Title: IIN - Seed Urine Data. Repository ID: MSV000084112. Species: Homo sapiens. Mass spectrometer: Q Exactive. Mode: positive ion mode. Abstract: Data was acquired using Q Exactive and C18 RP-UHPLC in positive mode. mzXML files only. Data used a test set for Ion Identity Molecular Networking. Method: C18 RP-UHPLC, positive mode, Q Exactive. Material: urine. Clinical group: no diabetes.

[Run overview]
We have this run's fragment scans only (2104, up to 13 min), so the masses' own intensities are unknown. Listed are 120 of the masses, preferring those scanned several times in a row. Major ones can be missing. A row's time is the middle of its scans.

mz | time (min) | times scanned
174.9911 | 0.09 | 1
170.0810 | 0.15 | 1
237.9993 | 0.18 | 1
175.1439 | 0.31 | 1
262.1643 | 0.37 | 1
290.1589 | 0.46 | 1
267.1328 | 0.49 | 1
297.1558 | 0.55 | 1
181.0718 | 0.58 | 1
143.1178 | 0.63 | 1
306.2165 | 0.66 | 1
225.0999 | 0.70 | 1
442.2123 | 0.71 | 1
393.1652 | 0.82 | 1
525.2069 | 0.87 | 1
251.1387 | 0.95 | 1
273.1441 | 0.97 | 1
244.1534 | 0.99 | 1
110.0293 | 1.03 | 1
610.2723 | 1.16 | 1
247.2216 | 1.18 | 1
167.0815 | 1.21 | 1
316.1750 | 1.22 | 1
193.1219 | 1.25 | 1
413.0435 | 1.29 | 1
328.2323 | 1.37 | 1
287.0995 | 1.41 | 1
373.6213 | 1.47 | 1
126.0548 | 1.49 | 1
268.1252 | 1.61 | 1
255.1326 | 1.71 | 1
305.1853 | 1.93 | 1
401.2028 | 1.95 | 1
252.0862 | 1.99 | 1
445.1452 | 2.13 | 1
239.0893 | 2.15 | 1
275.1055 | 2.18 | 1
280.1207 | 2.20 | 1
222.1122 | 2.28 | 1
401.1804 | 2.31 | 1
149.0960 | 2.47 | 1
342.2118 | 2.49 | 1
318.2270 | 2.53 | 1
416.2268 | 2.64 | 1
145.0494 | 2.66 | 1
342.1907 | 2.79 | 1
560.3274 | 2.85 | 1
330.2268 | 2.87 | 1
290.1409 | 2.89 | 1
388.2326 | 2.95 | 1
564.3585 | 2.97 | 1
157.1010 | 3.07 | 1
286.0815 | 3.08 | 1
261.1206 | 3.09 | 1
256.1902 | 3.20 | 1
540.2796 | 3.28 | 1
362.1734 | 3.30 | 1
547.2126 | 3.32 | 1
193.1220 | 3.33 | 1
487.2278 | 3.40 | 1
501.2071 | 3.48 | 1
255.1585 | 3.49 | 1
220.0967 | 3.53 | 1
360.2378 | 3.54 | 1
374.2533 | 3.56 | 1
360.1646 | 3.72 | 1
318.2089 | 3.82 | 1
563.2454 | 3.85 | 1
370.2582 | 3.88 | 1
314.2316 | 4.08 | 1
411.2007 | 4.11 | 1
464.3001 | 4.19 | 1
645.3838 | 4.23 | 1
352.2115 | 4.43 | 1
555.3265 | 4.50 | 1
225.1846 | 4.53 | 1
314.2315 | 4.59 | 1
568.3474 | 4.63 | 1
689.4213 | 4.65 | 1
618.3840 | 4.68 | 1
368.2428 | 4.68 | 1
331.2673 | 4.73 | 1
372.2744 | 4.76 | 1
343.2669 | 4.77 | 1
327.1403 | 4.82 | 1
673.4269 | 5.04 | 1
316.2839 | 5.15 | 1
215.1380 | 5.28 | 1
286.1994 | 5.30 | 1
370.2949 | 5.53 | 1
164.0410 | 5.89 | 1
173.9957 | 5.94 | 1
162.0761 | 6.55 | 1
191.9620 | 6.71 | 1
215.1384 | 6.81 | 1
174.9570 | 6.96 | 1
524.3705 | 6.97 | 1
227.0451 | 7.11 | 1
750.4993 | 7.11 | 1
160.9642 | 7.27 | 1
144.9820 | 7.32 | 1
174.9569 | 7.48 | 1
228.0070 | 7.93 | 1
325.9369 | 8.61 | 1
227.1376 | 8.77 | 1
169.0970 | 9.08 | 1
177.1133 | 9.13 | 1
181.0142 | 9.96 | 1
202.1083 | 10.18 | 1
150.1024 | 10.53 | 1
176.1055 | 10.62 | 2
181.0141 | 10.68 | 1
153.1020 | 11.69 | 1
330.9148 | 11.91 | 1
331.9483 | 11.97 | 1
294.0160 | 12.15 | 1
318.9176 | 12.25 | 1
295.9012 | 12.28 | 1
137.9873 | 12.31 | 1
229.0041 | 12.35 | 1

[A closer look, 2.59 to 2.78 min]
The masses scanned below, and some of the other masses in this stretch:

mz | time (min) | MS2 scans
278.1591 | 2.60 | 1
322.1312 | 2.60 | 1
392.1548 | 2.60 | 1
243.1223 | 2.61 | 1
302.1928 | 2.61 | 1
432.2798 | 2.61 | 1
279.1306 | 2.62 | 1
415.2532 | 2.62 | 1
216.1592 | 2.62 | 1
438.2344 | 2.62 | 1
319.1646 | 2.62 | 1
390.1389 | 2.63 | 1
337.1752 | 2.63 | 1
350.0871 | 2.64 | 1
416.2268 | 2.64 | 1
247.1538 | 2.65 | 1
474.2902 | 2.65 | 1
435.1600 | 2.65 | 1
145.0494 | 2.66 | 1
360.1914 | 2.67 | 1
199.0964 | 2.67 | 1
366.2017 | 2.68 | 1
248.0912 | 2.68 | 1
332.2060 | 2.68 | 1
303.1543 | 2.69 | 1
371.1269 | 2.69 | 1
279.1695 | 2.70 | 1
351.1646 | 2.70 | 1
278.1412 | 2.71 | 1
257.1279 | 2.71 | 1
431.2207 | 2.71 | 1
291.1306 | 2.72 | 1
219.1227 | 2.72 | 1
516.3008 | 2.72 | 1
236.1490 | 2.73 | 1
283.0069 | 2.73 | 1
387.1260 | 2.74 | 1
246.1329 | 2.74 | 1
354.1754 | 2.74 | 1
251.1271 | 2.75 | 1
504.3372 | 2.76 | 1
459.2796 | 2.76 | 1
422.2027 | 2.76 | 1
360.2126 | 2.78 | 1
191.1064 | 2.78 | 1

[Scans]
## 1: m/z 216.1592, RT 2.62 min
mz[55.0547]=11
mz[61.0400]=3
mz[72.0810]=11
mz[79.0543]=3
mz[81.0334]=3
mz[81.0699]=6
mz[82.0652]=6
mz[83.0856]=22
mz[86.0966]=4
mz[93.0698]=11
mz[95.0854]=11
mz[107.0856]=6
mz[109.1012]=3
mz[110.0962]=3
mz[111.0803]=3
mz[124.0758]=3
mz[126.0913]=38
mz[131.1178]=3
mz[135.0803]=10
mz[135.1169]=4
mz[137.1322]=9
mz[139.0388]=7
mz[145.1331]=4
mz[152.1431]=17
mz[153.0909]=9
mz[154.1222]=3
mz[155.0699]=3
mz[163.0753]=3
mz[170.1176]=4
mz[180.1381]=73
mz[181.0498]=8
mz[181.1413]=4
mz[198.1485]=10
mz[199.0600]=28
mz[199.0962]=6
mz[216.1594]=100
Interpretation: C11H22NO3+; most likely C11H21NO3 as [M+H]+. No structure assigned.
Fragment ions:
  m/z 55.0547 C4H7+ (C7H15NO3 lost)
  m/z 72.0810 C4H10N+ (C7H12O3 lost)
  m/z 81.0334 C5H5O+
  m/z 81.0699 C6H9+ (C5H13NO3 lost)
  m/z 82.0652 C5H8N+ (C6H14O3 lost)
  m/z 83.0856 C6H11+ (C5H11NO3 lost)
  m/z 86.0966 C5H12N+ (C6H10O3 lost)
  m/z 93.0698 C7H9+
  m/z 95.0854 C7H11+ (C4H11NO3 lost)
  m/z 107.0856 C8H11+
  m/z 109.1012 C8H13+ (C3H9NO3 lost)
  m/z 111.0803 C7H11O+ (C4H11NO2 lost)
  m/z 126.0913 C7H12NO+ (C4H10O2 lost)
  m/z 135.0803 C9H11O+
  m/z 135.1169 C10H15+
  m/z 137.1322 C10H17+ (CH5NO3 lost)
  m/z 152.1431 C10H18N+ (CH2O2 + H2O lost)
  m/z 153.0909 C9H13O2+
  m/z 154.1222 C9H16NO+ (C2H6O2 lost)
  m/z 170.1176 C9H16NO2+ (C2H6O lost)
  m/z 180.1381 C11H18NO+ (2 H2O lost)
  m/z 198.1485 C11H20NO2+ (H2O lost)
  m/z 216.1594 C11H22NO3+ precursor

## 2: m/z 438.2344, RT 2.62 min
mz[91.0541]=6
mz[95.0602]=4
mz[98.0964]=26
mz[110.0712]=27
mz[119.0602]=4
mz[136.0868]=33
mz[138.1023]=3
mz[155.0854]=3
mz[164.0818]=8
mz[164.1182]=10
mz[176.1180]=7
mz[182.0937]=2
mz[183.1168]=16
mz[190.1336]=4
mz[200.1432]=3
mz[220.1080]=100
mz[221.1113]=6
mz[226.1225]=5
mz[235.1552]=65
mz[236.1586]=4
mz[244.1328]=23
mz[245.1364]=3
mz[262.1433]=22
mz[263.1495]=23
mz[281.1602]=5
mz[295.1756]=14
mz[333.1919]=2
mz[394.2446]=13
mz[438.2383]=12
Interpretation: Precursor loses CO2 to 394.2446, C8H13NO5 to 235.1552. By mass alone: 164.1182 C9H14N3+, 136.0868 C7H10N3+, 110.0712 C5H8N3+, 98.0964 C6H12N+, 91.0541 C7H7+. Possible markers: 110.0712 (histidine immonium). Ranked ion formulas (unconfirmed): C20H32N5O6+ 0.24.

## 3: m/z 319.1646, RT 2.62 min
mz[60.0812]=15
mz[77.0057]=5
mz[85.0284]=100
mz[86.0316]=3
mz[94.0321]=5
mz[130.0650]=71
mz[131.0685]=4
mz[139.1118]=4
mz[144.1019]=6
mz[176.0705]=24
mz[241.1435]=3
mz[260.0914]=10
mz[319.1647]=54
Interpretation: [M+H]+ of C17H22N2O4, probably C[N+](C)(C)CC(CC(=O)[O-])OC(=O)Cc1c[nH]c2ccccc12.
Fragment ions:
  m/z 60.0812 C3H10N+ protonated trimethylamine
  m/z 85.0284 C4H5O2+ acylcarnitine marker
  m/z 130.0650 C9H8N+ indolylmethyl (quinolinium)
  m/z 139.1118 C9H15O+ (C8H8N2O3 lost)
  m/z 144.1019 C7H14NO2+ (*C(CC(=O)[O-])C[N+](C)(C)C)
  m/z 176.0705 C10H10NO2+ (*OC(=O)Cc1c[nH]c2ccccc12)
  m/z 260.0914 C14H14NO4+ (C3H9N lost)
  m/z 319.1647 C17H23N2O4+ precursor
Ranked candidates for C17H22N2O4 [M+H]+:
  C[N+](C)(C)CC(CC(=O)[O-])OC(=O)Cc1c[nH]c2ccccc12 72%
  other 28%

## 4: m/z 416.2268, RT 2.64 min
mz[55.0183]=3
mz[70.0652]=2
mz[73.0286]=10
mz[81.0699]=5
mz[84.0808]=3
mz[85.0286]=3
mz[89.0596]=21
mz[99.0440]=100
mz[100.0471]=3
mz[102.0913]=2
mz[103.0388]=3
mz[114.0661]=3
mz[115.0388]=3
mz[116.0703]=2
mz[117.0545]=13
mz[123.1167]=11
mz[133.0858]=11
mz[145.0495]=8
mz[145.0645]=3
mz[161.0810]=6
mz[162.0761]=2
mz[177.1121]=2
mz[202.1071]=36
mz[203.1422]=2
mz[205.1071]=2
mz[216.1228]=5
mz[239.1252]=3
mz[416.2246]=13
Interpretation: Best ion formula, uncertain: C20H34NO8+.
Fragment ions:
  m/z 73.0286 C3H5O2+
  m/z 81.0699 C6H9+
  m/z 89.0596 C4H9O2+
  m/z 99.0440 C5H7O2+
  m/z 117.0545 C5H9O3+
  m/z 123.1167 C9H15+
  m/z 133.0858 C6H13O3+
  m/z 145.0495 C6H9O4+
  m/z 161.0810 C7H13O4+
  m/z 202.1071 C9H16NO4+
  m/z 216.1228 C10H18NO4+
  m/z 416.2246 C20H34NO8+ precursor

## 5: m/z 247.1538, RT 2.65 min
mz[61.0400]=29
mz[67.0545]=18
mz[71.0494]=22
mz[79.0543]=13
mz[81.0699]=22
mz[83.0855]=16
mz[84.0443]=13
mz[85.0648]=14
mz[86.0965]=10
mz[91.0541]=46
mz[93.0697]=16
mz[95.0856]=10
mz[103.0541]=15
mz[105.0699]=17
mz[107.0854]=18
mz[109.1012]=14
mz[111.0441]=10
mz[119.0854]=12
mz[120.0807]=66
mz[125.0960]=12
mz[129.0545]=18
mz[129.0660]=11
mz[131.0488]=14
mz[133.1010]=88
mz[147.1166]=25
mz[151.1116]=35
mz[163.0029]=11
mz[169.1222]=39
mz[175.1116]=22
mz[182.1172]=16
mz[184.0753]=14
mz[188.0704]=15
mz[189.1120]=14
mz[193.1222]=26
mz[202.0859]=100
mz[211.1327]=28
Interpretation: Precursor loses 2 H2O to 211.1327, 3 H2O to 193.1222. By mass alone: 169.1222 C10H17O2+, 129.0545 C6H9O3+, 125.0960 C8H13O+, 120.0807 C8H10N+, 109.1012 C8H13+, 95.0856 C7H11+, 86.0965 C5H12N+, 85.0648 C5H9O+, 84.0443 C4H6NO+, 83.0855 C6H11+, 81.0699 C6H9+, 71.0494 C4H7O+, 67.0545 C5H7+. Possible markers: 120.0807 (phenylalanine immonium).

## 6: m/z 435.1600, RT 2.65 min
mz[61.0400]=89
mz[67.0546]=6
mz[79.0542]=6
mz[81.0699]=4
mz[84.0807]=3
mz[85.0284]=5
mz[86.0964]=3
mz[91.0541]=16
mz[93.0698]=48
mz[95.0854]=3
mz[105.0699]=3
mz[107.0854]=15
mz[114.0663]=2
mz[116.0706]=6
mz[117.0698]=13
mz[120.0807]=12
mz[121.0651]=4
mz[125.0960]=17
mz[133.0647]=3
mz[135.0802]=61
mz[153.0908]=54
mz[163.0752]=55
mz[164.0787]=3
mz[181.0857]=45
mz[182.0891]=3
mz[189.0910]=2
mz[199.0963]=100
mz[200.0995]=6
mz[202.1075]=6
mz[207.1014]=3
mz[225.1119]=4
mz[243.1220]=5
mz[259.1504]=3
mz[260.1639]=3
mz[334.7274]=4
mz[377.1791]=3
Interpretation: Ranked ion formulas (unconfirmed): C17H27N2O11+ 0.82. Top candidate: [M+H]+ of C17H26N2O11. Assuming C17H27N2O11+: assigned ions: 243.1220 C12H19O5+, 202.1075 C9H16NO4+, 199.0963 C10H15O4+, 181.0857 C10H13O3+, 163.0752 C10H11O2+, 153.0908 C9H13O2+, 135.0802 C9H11O+, 125.0960 C8H13O+, 120.0807 C8H10N+, 117.0698 C9H9+, 116.0706 C5H10NO2+, 107.0854 C8H11+, 93.0698 C7H9+, 91.0541 C7H7+, 85.0284 C4H5O2+, 79.0542 C6H7+, 67.0546 C5H7+.

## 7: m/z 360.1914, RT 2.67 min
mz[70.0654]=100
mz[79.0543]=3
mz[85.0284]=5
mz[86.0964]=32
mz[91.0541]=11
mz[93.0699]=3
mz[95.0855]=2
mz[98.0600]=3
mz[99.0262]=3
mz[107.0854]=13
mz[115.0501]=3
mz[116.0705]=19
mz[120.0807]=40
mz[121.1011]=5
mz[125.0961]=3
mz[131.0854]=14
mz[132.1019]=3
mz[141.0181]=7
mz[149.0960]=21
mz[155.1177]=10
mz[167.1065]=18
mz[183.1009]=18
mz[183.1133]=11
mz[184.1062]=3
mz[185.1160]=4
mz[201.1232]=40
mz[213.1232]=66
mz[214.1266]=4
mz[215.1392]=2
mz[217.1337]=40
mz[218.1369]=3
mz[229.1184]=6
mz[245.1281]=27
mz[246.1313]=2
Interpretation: Likely Phe-Pro-Pro, NC(Cc1ccccc1)C(=O)N1CCCC1C(=O)N1CCCC1C(=O)O or a close isomer (C19H25N3O4, [M+H]+). Likely class: Polypeptides.
Fragment ions:
  m/z 70.0654 C4H8N+
  m/z 85.0284 C4H5O2+
  m/z 86.0964 C5H12N+
  m/z 91.0541 C7H7+
  m/z 107.0854 C8H11+
  m/z 116.0705 C5H10NO2+
  m/z 120.0807 C8H10N+
  m/z 121.1011 C9H13+
  m/z 131.0854 C10H11+
  m/z 141.0181 C6H5O4+
  m/z 149.0960 C10H13O+
  m/z 155.1177 C8H15N2O+
  m/z 167.1065 C10H15O2+ (C9H11N3O2 lost)
  m/z 183.1009 C10H15O3+ (C9H11N3O lost)
  m/z 183.1133 C9H15N2O2+ (C10H11NO2 lost)
  m/z 201.1232 C9H17N2O3+ (C10H9NO lost)
  m/z 213.1232 C10H17N2O3+ (C9H9NO lost)
  m/z 217.1337 C13H17N2O+ (C6H9NO3 lost)
  m/z 229.1184 C10H17N2O4+ (C9H9N lost)
  m/z 245.1281 C14H17N2O2+ (C5H9NO2 lost)

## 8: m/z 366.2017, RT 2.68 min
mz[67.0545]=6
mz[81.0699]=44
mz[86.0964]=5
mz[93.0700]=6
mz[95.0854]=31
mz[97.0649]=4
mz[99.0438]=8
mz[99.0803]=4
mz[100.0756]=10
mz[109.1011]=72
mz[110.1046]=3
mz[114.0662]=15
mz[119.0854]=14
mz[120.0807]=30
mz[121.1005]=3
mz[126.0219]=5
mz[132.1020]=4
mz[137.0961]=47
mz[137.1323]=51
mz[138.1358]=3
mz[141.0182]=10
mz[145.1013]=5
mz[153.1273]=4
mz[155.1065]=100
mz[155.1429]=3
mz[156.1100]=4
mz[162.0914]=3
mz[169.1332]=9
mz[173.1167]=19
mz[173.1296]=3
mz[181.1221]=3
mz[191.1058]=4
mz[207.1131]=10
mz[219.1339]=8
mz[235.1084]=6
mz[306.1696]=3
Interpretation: C18H28N3O5+; most likely C18H27N3O5 as [M+H]+. No structure assigned.
Fragment ions:
  m/z 67.0545 C5H7+
  m/z 81.0699 C6H9+
  m/z 86.0964 C5H12N+
  m/z 93.0700 C7H9+
  m/z 95.0854 C7H11+
  m/z 99.0438 C5H7O2+
  m/z 100.0756 C5H10NO+
  m/z 109.1011 C8H13+
  m/z 114.0662 C4H8N3O+
  m/z 119.0854 C9H11+
  m/z 120.0807 C8H10N+
  m/z 132.1020 C6H14NO2+
  m/z 137.0961 C9H13O+
  m/z 137.1323 C10H17+
  m/z 141.0182 C6H5O4+
  m/z 145.1013 C11H13+
  m/z 155.1065 C9H15O2+
  m/z 169.1332 C9H17N2O+ (C9H11NO4 lost)
  m/z 173.1167 C9H17O3+ (C9H11N3O2 lost)
  m/z 191.1058 C12H15O2+ (C6H13N3O3 lost)
  m/z 207.1131 C11H15N2O2+ (C7H13NO3 lost)
  m/z 219.1339 C9H19N2O4+ (C9H9NO lost)
  m/z 235.1084 C12H15N2O3+ (C6H13NO2 lost)

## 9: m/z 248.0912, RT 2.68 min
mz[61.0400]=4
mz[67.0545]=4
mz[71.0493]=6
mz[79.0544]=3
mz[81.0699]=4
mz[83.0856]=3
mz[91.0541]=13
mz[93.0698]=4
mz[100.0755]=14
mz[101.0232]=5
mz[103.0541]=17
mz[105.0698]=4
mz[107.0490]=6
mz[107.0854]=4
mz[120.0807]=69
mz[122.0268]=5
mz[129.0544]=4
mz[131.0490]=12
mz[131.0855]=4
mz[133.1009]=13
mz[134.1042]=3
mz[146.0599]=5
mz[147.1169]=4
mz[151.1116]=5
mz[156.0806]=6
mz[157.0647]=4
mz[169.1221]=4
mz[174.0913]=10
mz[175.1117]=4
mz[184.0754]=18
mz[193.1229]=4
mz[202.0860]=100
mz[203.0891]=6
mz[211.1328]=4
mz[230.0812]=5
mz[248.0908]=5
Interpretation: Tentatively N-succinyl-phenylalanine, O=C(O)CCC(=O)NC(Cc1ccccc1)C(=O)O (C13H15NO5, [M+H-H2O]+).
Fragment ions:
  m/z 71.0493 C4H7O+ (C9H7NO3 lost)
  m/z 91.0541 C7H7+ (C6H7NO4 lost)
  m/z 100.0755 C5H10NO+ (C8H4O3 lost)
  m/z 101.0232 C4H5O3+ (C9H9NO lost)
  m/z 103.0541 C8H7+ (C5H7NO4 lost)
  m/z 107.0490 C7H7O+ (C6H7NO3 lost)
  m/z 107.0854 C8H11+ (C5H3NO4 lost)
  m/z 120.0807 C8H10N+ (C5H4O4 lost)
  m/z 129.0544 C6H9O3+ (C7H5NO lost)
  m/z 131.0490 C9H7O+ (C4H7NO3 lost)
  m/z 133.1009 C10H13+ (C3HNO4 lost)
  m/z 146.0599 C9H8NO+ (C4H6O3 lost)
  m/z 156.0806 C11H10N+ (C2H4O4 lost)
  m/z 157.0647 C11H9O+ (C2H5NO3 lost)
  m/z 174.0913 C11H12NO+ (C2H2O3 lost)
  m/z 184.0754 C12H10NO+ (CH2O2 + H2O lost)
  m/z 202.0860 C12H12NO2+ (CH2O2 lost)
  m/z 230.0812 C13H12NO3+ (H2O lost)
  m/z 248.0908 C13H14NO4+ precursor
Ranked candidates:
  N-succinyl-phenylalanine, O=C(O)CCC(=O)NC(Cc1ccccc1)C(=O)O as [M+H-H2O]+ 51%
  2-(2,5-dioxopyrrolidin-1-yl)-3-phenylpropanoic acid, O=C(O)C(Cc1ccccc1)N1C(=O)CCC1=O as [M+H]+ 10%
  other 39%

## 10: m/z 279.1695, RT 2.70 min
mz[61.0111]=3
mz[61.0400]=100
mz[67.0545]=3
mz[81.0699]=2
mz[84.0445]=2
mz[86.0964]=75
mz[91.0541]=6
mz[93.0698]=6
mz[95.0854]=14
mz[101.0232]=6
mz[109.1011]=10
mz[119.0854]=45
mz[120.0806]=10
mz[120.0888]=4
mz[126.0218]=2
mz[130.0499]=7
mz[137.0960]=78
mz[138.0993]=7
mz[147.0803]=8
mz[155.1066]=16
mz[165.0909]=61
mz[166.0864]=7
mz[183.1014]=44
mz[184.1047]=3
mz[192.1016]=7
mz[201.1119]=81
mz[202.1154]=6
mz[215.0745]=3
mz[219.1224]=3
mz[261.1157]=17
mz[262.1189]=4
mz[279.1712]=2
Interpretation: C15H23N2O3+; most likely C15H22N2O3 as [M+H]+. No structure assigned. A better scan would help confirm this.
Fragment ions:
  m/z 86.0964 C5H12N+ (C10H11NO3 lost)
  m/z 91.0541 C7H7+ (C8H16N2O3 lost)
  m/z 93.0698 C7H9+ (C8H14N2O3 lost)
  m/z 95.0854 C7H11+ (C8H12N2O3 lost)
  m/z 101.0232 C4H5O3+ (C11H18N2 lost)
  m/z 109.1011 C8H13+ (C7H10N2O3 lost)
  m/z 119.0854 C9H11+ (C6H12N2O3 lost)
  m/z 120.0806 C8H10N+ (C7H13NO3 lost)
  m/z 130.0499 C5H8NO3+ (C10H15N lost)
  m/z 137.0960 C9H13O+ (C6H10N2O2 lost)
  m/z 147.0803 C10H11O+ (C5H12N2O2 lost)
  m/z 155.1066 C9H15O2+ (C6H8N2O lost)
  m/z 165.0909 C10H13O2+ (C5H10N2O lost)
  m/z 166.0864 C9H12NO2+ (C6H11NO lost)
  m/z 183.1014 C10H15O3+ (C5H8N2 lost)
  m/z 192.1016 C11H14NO2+ (C4H9NO lost)
  m/z 279.1712 C15H23N2O3+ precursor

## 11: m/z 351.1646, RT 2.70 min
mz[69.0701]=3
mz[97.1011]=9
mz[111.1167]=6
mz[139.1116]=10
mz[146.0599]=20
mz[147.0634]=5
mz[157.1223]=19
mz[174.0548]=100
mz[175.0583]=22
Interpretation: Best ion formula, uncertain: C15H27O9+. Another ion of the same compound would help confirm this. Much of the strong signal is not assigned to this ion.

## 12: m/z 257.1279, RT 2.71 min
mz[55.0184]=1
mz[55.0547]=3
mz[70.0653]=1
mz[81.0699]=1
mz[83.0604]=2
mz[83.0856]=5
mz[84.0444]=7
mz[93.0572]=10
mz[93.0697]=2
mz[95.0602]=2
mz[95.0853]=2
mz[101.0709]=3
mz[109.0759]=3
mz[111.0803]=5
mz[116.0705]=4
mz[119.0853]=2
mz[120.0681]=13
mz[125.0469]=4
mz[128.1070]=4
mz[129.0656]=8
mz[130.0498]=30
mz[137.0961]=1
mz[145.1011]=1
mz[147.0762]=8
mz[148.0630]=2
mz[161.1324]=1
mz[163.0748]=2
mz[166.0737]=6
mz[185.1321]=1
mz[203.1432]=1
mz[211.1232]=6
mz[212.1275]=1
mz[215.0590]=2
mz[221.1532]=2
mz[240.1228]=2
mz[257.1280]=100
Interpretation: Best ion formula, uncertain: C15H17N2O2+.
Fragment ions:
  m/z 55.0547 C4H7+
  m/z 81.0699 C6H9+ (C9H8N2O2 lost)
  m/z 83.0604 C4H7N2+ (C11H10O2 lost)
  m/z 83.0856 C6H11+ (C9H6N2O2 lost)
  m/z 84.0444 C4H6NO+ (C11H11NO lost)
  m/z 93.0572 C6H7N+•
  m/z 93.0697 C7H9+ (C8H8N2O2 lost)
  m/z 95.0853 C7H11+ (C8H6N2O2 lost)
  m/z 101.0709 C4H9N2O+ (C11H8O lost)
  m/z 109.0759 C6H9N2+ (C9H8O2 lost)
  m/z 111.0803 C7H11O+ (C8H6N2O lost)
  m/z 116.0705 C5H10NO2+ (C10H7N lost)
  m/z 119.0853 C9H11+ (C6H6N2O2 lost)
  m/z 120.0681 C7H8N2+•
  m/z 125.0469 C6H7NO2+•
  m/z 129.0656 C5H9N2O2+ (C10H8 lost)
  m/z 137.0961 C9H13O+ (C6H4N2O lost)
  m/z 145.1011 C11H13+ (C4H4N2O2 lost)
  m/z 161.1324 C12H17+ (C3N2O2 lost)
  m/z 163.0748 C10H11O2+ (C5H6N2 lost)
  m/z 166.0737 C8H10N2O2+•
  m/z 185.1321 C14H17+ (CN2O2 lost)
  m/z 211.1232 C14H15N2+ (CH2O2 lost)
  m/z 257.1280 C15H17N2O2+ precursor

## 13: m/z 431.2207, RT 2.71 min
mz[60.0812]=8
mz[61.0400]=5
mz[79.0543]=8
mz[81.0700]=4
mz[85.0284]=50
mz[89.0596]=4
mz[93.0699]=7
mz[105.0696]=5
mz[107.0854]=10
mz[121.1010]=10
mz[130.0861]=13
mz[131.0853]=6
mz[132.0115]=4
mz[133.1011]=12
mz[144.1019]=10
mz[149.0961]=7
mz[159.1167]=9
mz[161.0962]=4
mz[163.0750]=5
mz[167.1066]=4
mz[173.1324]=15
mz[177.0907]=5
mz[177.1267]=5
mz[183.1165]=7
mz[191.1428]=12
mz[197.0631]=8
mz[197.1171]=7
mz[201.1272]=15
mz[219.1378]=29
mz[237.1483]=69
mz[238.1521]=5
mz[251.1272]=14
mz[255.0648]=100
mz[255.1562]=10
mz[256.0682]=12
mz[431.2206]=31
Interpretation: Ranked ion formulas (unconfirmed): C20H35N2O6S+ 0.63. Top candidate: [M+H]+ of C20H34N2O6S. Assuming C20H35N2O6S+: fragment formulas: 255.0648 C7H15N2O6S+, 251.1272 C14H19O4+, 237.1483 C14H21O3+, 219.1378 C14H19O2+, 201.1272 C14H17O+, 197.1171 C11H17O3+, 197.0631 C10H13O2S+, 191.1428 C13H19O+, 183.1165 C14H15+, 177.1267 C12H17O+, 177.0907 C11H13O2+, 173.1324 C13H17+, 167.1066 C10H15O2+, 163.0750 C10H11O2+, 161.0962 C11H13O+, 159.1167 C12H15+, 149.0961 C10H13O+, 144.1019 C7H14NO2+, 133.1011 C10H13+, 131.0853 C10H11+, 130.0861 C6H12NO2+, 121.1010 C9H13+, 107.0854 C8H11+, 105.0696 C8H9+, 93.0699 C7H9+, 89.0596 C4H9O2+, 85.0284 C4H5O2+, 81.0700 C6H9+, 79.0543 C6H7+, 60.0812 C3H10N+.

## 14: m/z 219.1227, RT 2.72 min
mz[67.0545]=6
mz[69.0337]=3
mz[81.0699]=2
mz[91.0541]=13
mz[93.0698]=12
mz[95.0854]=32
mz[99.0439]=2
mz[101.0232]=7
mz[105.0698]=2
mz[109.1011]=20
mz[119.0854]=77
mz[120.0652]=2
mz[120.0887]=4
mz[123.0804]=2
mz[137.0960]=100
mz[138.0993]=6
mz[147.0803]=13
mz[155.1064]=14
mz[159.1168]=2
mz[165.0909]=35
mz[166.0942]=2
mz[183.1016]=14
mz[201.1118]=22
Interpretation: [M+H]+ of C10H18O5; a weak lead is 4-hydroxydecanedioic acid, O=C(O)CCCCCC(O)CCC(=O)O or something close to it. Likely class: Hydroxy acids and derivatives.
Fragment ions:
  m/z 67.0545 C5H7+ (C5H12O5 lost)
  m/z 91.0541 C7H7+
  m/z 93.0698 C7H9+
  m/z 95.0854 C7H11+ (C3H8O5 lost)
  m/z 101.0232 C4H5O3+ (C6H14O2 lost)
  m/z 109.1011 C8H13+ (C2H6O5 lost)
  m/z 119.0854 C9H11+
  m/z 137.0960 C9H13O+
  m/z 147.0803 C10H11O+
  m/z 155.1064 C9H15O2+ (CH2O2 + H2O lost)
  m/z 165.0909 C10H13O2+ (3 H2O lost)
  m/z 183.1016 C10H15O3+ (2 H2O lost)
  m/z 201.1118 C10H17O4+ (H2O lost)

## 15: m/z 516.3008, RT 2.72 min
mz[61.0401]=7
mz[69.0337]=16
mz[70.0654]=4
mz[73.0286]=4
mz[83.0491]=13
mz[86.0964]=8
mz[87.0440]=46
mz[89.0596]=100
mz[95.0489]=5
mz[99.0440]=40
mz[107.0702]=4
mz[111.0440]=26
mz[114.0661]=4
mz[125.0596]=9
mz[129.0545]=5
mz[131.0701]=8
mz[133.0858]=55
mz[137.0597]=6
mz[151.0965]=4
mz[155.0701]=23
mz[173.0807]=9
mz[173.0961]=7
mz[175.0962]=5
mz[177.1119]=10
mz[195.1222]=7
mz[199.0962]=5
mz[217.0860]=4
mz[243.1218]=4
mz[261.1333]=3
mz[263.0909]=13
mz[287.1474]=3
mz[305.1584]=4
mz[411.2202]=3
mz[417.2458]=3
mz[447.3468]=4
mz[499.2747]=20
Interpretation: Best ion formula, uncertain: C22H46NO12+.
Fragment ions:
  m/z 69.0337 C4H5O+
  m/z 73.0286 C3H5O2+
  m/z 83.0491 C5H7O+
  m/z 87.0440 C4H7O2+
  m/z 89.0596 C4H9O2+
  m/z 95.0489 C6H7O+
  m/z 99.0440 C5H7O2+
  m/z 107.0702 C4H11O3+
  m/z 111.0440 C6H7O2+
  m/z 125.0596 C7H9O2+
  m/z 129.0545 C6H9O3+
  m/z 131.0701 C6H11O3+
  m/z 133.0858 C6H13O3+
  m/z 137.0597 C8H9O2+
  m/z 151.0965 C6H15O4+
  m/z 155.0701 C8H11O3+
  m/z 173.0807 C8H13O4+
  m/z 173.0961 C12H13O+
  m/z 175.0962 C8H15O4+
  m/z 177.1119 C8H17O4+
  m/z 195.1222 C8H19O5+
  m/z 199.0962 C10H15O4+
  m/z 217.0860 C13H13O3+
  m/z 263.0909 C14H15O5+
  m/z 499.2747 C22H43O12+ (NH3 lost)
Ranked candidates for C22H42O12 [M+NH4]+:
  OCCOCCOCCOCCOC1COC2C(OCCOCCOCCOCCO)COC12 28%
  O=C(CCCCC(=O)OCCOCCOCCOCCO)OCCOCCOCCOCCO 6%
  OCCOCCOCCOCCOCCOC1COC2C(OCCOCCOCCO)COC12 (in silico) 3%
  other 63%

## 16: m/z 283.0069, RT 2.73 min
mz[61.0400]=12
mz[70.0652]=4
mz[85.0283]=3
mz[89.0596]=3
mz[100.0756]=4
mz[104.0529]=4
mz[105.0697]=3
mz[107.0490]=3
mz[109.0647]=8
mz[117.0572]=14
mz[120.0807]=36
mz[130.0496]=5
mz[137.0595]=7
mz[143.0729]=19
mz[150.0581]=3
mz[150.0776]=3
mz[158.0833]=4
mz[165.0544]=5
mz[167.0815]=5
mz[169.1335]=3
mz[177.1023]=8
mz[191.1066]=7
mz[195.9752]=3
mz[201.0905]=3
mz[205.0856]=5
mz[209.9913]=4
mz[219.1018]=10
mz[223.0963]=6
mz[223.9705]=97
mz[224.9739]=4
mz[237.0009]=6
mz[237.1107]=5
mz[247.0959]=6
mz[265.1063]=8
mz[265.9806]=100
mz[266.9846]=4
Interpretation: [M+H]+ of C11H11BrN2O2; a weak lead is 5-Bromo-tryptophan, NC(Cc1c[nH]c2ccc(Br)cc12)C(=O)O or something close to it. Likely class: Indoles and derivatives.
Fragment ions:
  m/z 109.0647 C7H9O+ (C4H3BrN2O lost)
  m/z 117.0572 C8H7N+•
  m/z 120.0807 C8H10N+ (C3H2BrNO2 lost)
  m/z 137.0595 C8H9O2+ (C3H3BrN2 lost)
  m/z 143.0729 C10H9N+•
  m/z 167.0815 C8H11N2O2+ (C3HBr lost)
  m/z 209.9913 C9H9BrN+ (C2H3NO2 lost)
  m/z 223.9705 C9H7BrNO+ (C2H5NO lost)
  m/z 265.9806 C11H9BrNO2+ (NH3 lost)
Ranked candidates for C11H11BrN2O2 [M+H]+:
  5-Bromo-tryptophan, NC(Cc1c[nH]c2ccc(Br)cc12)C(=O)O 21%
  2-amino-3-(6-bromo-1H-indol-3-yl)propanoic acid, NC(Cc1c[nH]c2cc(Br)ccc12)C(=O)O 18%
  other 61%

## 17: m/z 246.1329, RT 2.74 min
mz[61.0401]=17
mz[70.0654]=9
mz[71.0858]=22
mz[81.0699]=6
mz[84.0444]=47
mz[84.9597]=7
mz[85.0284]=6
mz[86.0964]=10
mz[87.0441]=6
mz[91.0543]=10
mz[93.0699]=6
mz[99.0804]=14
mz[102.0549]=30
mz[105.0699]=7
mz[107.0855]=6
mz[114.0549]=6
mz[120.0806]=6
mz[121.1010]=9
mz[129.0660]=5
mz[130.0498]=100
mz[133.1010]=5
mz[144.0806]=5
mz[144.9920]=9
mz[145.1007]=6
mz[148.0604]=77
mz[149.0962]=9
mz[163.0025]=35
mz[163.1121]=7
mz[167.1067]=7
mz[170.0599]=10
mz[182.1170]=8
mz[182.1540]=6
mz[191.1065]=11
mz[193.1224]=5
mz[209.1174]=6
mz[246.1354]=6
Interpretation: Tentatively Glu-C6:0, CCCCCC(=O)NC(CCC(=O)O)C(=O)O (C11H19NO5, [M+H]+). Likely class: Carboxylic acids and derivatives.
Fragment ions:
  m/z 70.0654 C4H8N+ (C7H12O5 lost)
  m/z 71.0858 C5H11+ (C6H9NO5 lost)
  m/z 81.0699 C6H9+ (C5H11NO5 lost)
  m/z 84.0444 C4H6NO+ (C7H14O4 lost)
  m/z 85.0284 C4H5O2+ (C7H15NO3 lost)
  m/z 86.0964 C5H12N+ (C6H8O5 lost)
  m/z 87.0441 C4H7O2+ (C7H13NO3 lost)
  m/z 91.0543 C7H7+
  m/z 93.0699 C7H9+ (C4H11NO5 lost)
  m/z 99.0804 C6H11O+ (C5H9NO4 lost)
  m/z 102.0549 C4H8NO2+ (C7H12O3 lost)
  m/z 105.0699 C8H9+
  m/z 107.0855 C8H11+ (C3H9NO5 lost)
  m/z 114.0549 C5H8NO2+ (C6H12O3 lost)
  m/z 120.0806 C8H10N+
  m/z 121.1010 C9H13+ (C2H7NO5 lost)
  m/z 130.0498 C5H8NO3+ (C6H12O2 lost)
  m/z 133.1010 C10H13+
  m/z 144.0806 C10H10N+
  m/z 148.0604 C5H10NO4+ (C6H10O lost)
  m/z 149.0962 C10H13O+
  m/z 167.1067 C10H15O2+ (CH5NO3 lost)
  m/z 182.1170 C10H16NO2+ (CH2O2 + H2O lost)
  m/z 246.1354 C11H20NO5+ precursor
Ranked candidates for C11H19NO5 [M+H]+:
  Glu-C6:0, CCCCCC(=O)NC(CCC(=O)O)C(=O)O 58%
  other 42%

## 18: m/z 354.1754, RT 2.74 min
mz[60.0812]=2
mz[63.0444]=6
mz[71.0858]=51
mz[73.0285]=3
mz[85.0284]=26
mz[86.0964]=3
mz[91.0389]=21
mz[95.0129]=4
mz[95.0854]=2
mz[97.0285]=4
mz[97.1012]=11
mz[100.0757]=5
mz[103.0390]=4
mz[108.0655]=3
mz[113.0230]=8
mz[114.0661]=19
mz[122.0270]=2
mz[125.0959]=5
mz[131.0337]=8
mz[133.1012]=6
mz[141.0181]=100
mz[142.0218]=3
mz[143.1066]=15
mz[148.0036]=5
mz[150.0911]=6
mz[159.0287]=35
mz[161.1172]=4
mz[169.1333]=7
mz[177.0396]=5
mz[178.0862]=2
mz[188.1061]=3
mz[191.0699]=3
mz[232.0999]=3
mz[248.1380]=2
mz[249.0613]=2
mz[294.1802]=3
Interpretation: C14H28NO9+; most likely C14H24O9 as [M+NH4]+. No structure assigned.
Fragment ions:
  m/z 63.0444 C2H7O2+
  m/z 71.0858 C5H11+
  m/z 85.0284 C4H5O2+
  m/z 91.0389 C3H7O3+
  m/z 97.1012 C7H13+
  m/z 113.0230 C5H5O3+
  m/z 125.0959 C8H13O+
  m/z 131.0337 C5H7O4+
  m/z 133.1012 C10H13+
  m/z 141.0181 C6H5O4+
  m/z 143.1066 C8H15O2+
  m/z 150.0911 C9H12NO+
  m/z 159.0287 C6H7O5+
  m/z 177.0396 C6H9O6+ (C8H19NO3 lost)

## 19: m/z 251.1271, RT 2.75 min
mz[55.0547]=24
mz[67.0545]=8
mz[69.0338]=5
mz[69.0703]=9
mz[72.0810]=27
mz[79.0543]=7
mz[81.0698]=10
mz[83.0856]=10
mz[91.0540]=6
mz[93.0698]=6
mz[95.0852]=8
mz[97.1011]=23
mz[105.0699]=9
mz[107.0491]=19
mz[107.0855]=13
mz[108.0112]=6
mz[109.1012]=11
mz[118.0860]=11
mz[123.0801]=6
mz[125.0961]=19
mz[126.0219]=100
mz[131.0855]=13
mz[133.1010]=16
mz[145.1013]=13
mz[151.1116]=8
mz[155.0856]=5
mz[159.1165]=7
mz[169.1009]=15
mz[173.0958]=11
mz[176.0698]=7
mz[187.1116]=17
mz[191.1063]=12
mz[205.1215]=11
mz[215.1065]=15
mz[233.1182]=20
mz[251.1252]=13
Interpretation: Ion formula C14H19O4+; adduct and structure open.
Fragment ions:
  m/z 55.0547 C4H7+ (C10H12O4 lost)
  m/z 67.0545 C5H7+ (C9H12O4 lost)
  m/z 69.0338 C4H5O+ (C10H14O3 lost)
  m/z 69.0703 C5H9+ (C9H10O4 lost)
  m/z 79.0543 C6H7+ (C8H12O4 lost)
  m/z 81.0698 C6H9+ (C8H10O4 lost)
  m/z 83.0856 C6H11+ (C8H8O4 lost)
  m/z 91.0540 C7H7+ (C7H12O4 lost)
  m/z 93.0698 C7H9+ (C7H10O4 lost)
  m/z 95.0852 C7H11+ (C7H8O4 lost)
  m/z 97.1011 C7H13+ (C7H6O4 lost)
  m/z 105.0699 C8H9+ (C6H10O4 lost)
  m/z 107.0491 C7H7O+ (C7H12O3 lost)
  m/z 107.0855 C8H11+ (C6H8O4 lost)
  m/z 109.1012 C8H13+ (C6H6O4 lost)
  m/z 123.0801 C8H11O+ (C6H8O3 lost)
  m/z 125.0961 C8H13O+ (C6H6O3 lost)
  m/z 131.0855 C10H11+ (C4H8O4 lost)
  m/z 133.1010 C10H13+ (C4H6O4 lost)
  m/z 145.1013 C11H13+ (C3H6O4 lost)
  m/z 151.1116 C10H15O+ (C4H4O3 lost)
  m/z 155.0856 C12H11+
  m/z 159.1165 C12H15+ (C2H4O4 lost)
  m/z 169.1009 C13H13+
  m/z 173.0958 C12H13O+ (C2H6O3 lost)
  m/z 187.1116 C13H15O+ (CH2O2 + H2O lost)
  m/z 191.1063 C12H15O2+ (C2H4O2 lost)
  m/z 205.1215 C13H17O2+ (CH2O2 lost)
  m/z 215.1065 C14H15O2+ (2 H2O lost)
  m/z 251.1252 C14H19O4+ precursor

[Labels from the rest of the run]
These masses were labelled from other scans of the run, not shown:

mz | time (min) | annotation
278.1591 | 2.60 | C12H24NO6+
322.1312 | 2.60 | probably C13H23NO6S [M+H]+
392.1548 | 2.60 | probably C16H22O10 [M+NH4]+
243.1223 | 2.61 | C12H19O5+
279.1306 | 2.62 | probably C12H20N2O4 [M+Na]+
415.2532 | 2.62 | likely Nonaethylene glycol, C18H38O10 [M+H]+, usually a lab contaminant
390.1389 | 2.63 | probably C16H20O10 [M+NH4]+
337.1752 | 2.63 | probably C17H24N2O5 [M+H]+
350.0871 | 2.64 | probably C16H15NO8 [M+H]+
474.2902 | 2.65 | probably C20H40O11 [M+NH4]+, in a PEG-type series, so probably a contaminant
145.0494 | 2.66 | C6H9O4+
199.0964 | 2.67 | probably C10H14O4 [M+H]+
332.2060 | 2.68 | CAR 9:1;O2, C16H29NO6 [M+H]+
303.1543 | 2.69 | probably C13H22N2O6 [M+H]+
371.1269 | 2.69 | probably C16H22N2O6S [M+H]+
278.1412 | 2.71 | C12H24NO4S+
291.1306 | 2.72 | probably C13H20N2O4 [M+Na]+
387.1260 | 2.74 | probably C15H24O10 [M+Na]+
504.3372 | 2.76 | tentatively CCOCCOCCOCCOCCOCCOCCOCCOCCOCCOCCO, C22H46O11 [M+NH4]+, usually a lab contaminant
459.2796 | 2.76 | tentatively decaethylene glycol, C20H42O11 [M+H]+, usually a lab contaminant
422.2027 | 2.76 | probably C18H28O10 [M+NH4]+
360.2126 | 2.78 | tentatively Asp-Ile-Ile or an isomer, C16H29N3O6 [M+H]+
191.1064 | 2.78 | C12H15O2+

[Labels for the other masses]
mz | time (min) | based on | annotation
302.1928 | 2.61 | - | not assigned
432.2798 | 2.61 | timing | probably [M+NH4]+ of the molecule that gives 415.2532 (likely Nonaethylene glycol), usually a lab contaminant
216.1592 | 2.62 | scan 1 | probably C11H21NO3 [M+H]+
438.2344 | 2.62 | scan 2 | not assigned
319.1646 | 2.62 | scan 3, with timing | likely C[N+](C)(C)CC(CC(=O)[O-])OC(=O)Cc1c[nH]c2ccccc12, C17H22N2O4 [M+H]+, though it may just be [M+H-H2O]+ of the molecule that gives 337.1752 (C17H24N2O5)
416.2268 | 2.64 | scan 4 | tentatively C20H34NO8+
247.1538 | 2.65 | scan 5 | not assigned
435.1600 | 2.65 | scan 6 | not assigned
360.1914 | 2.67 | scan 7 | likely Phe-Pro-Pro or an isomer, C19H25N3O4 [M+H]+
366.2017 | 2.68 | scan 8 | probably C18H27N3O5 [M+H]+
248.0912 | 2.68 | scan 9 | tentatively N-succinyl-phenylalanine, C13H15NO5 [M+H-H2O]+
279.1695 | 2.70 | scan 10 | probably C15H22N2O3 [M+H]+
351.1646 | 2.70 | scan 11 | tentatively C15H27O9+ (the spectrum may be mixed)
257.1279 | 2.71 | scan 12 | tentatively C15H17N2O2+
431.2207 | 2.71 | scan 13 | not assigned
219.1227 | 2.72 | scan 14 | tentatively 4-hydroxydecanedioic acid or an isomer, C10H18O5 [M+H]+
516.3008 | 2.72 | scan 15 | tentatively C22H46NO12+
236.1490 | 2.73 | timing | probably [M+NH4]+ of the molecule that gives 219.1227 (tentatively 4-hydroxydecanedioic acid or an isomer)
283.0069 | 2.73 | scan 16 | tentatively 5-Bromo-tryptophan or an isomer, C11H11BrN2O2 [M+H]+
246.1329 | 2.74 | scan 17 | tentatively Glu-C6:0, C11H19NO5 [M+H]+
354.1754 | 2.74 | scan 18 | probably C14H24O9 [M+NH4]+
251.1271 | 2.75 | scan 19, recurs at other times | C14H19O4+ (perhaps background, or a peak's tail)

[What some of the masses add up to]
- At 2.62 min, 2 masses probably come from one molecule, likely Nonaethylene glycol (C18H38O10), usually a lab contaminant: 415.2532 [M+H]+ and 432.2798 [M+NH4]+.
- At 2.72 min, 2 masses probably come from one molecule, tentatively 4-hydroxydecanedioic acid or an isomer (C10H18O5): 219.1227 [M+H]+ and 236.1490 [M+NH4]+.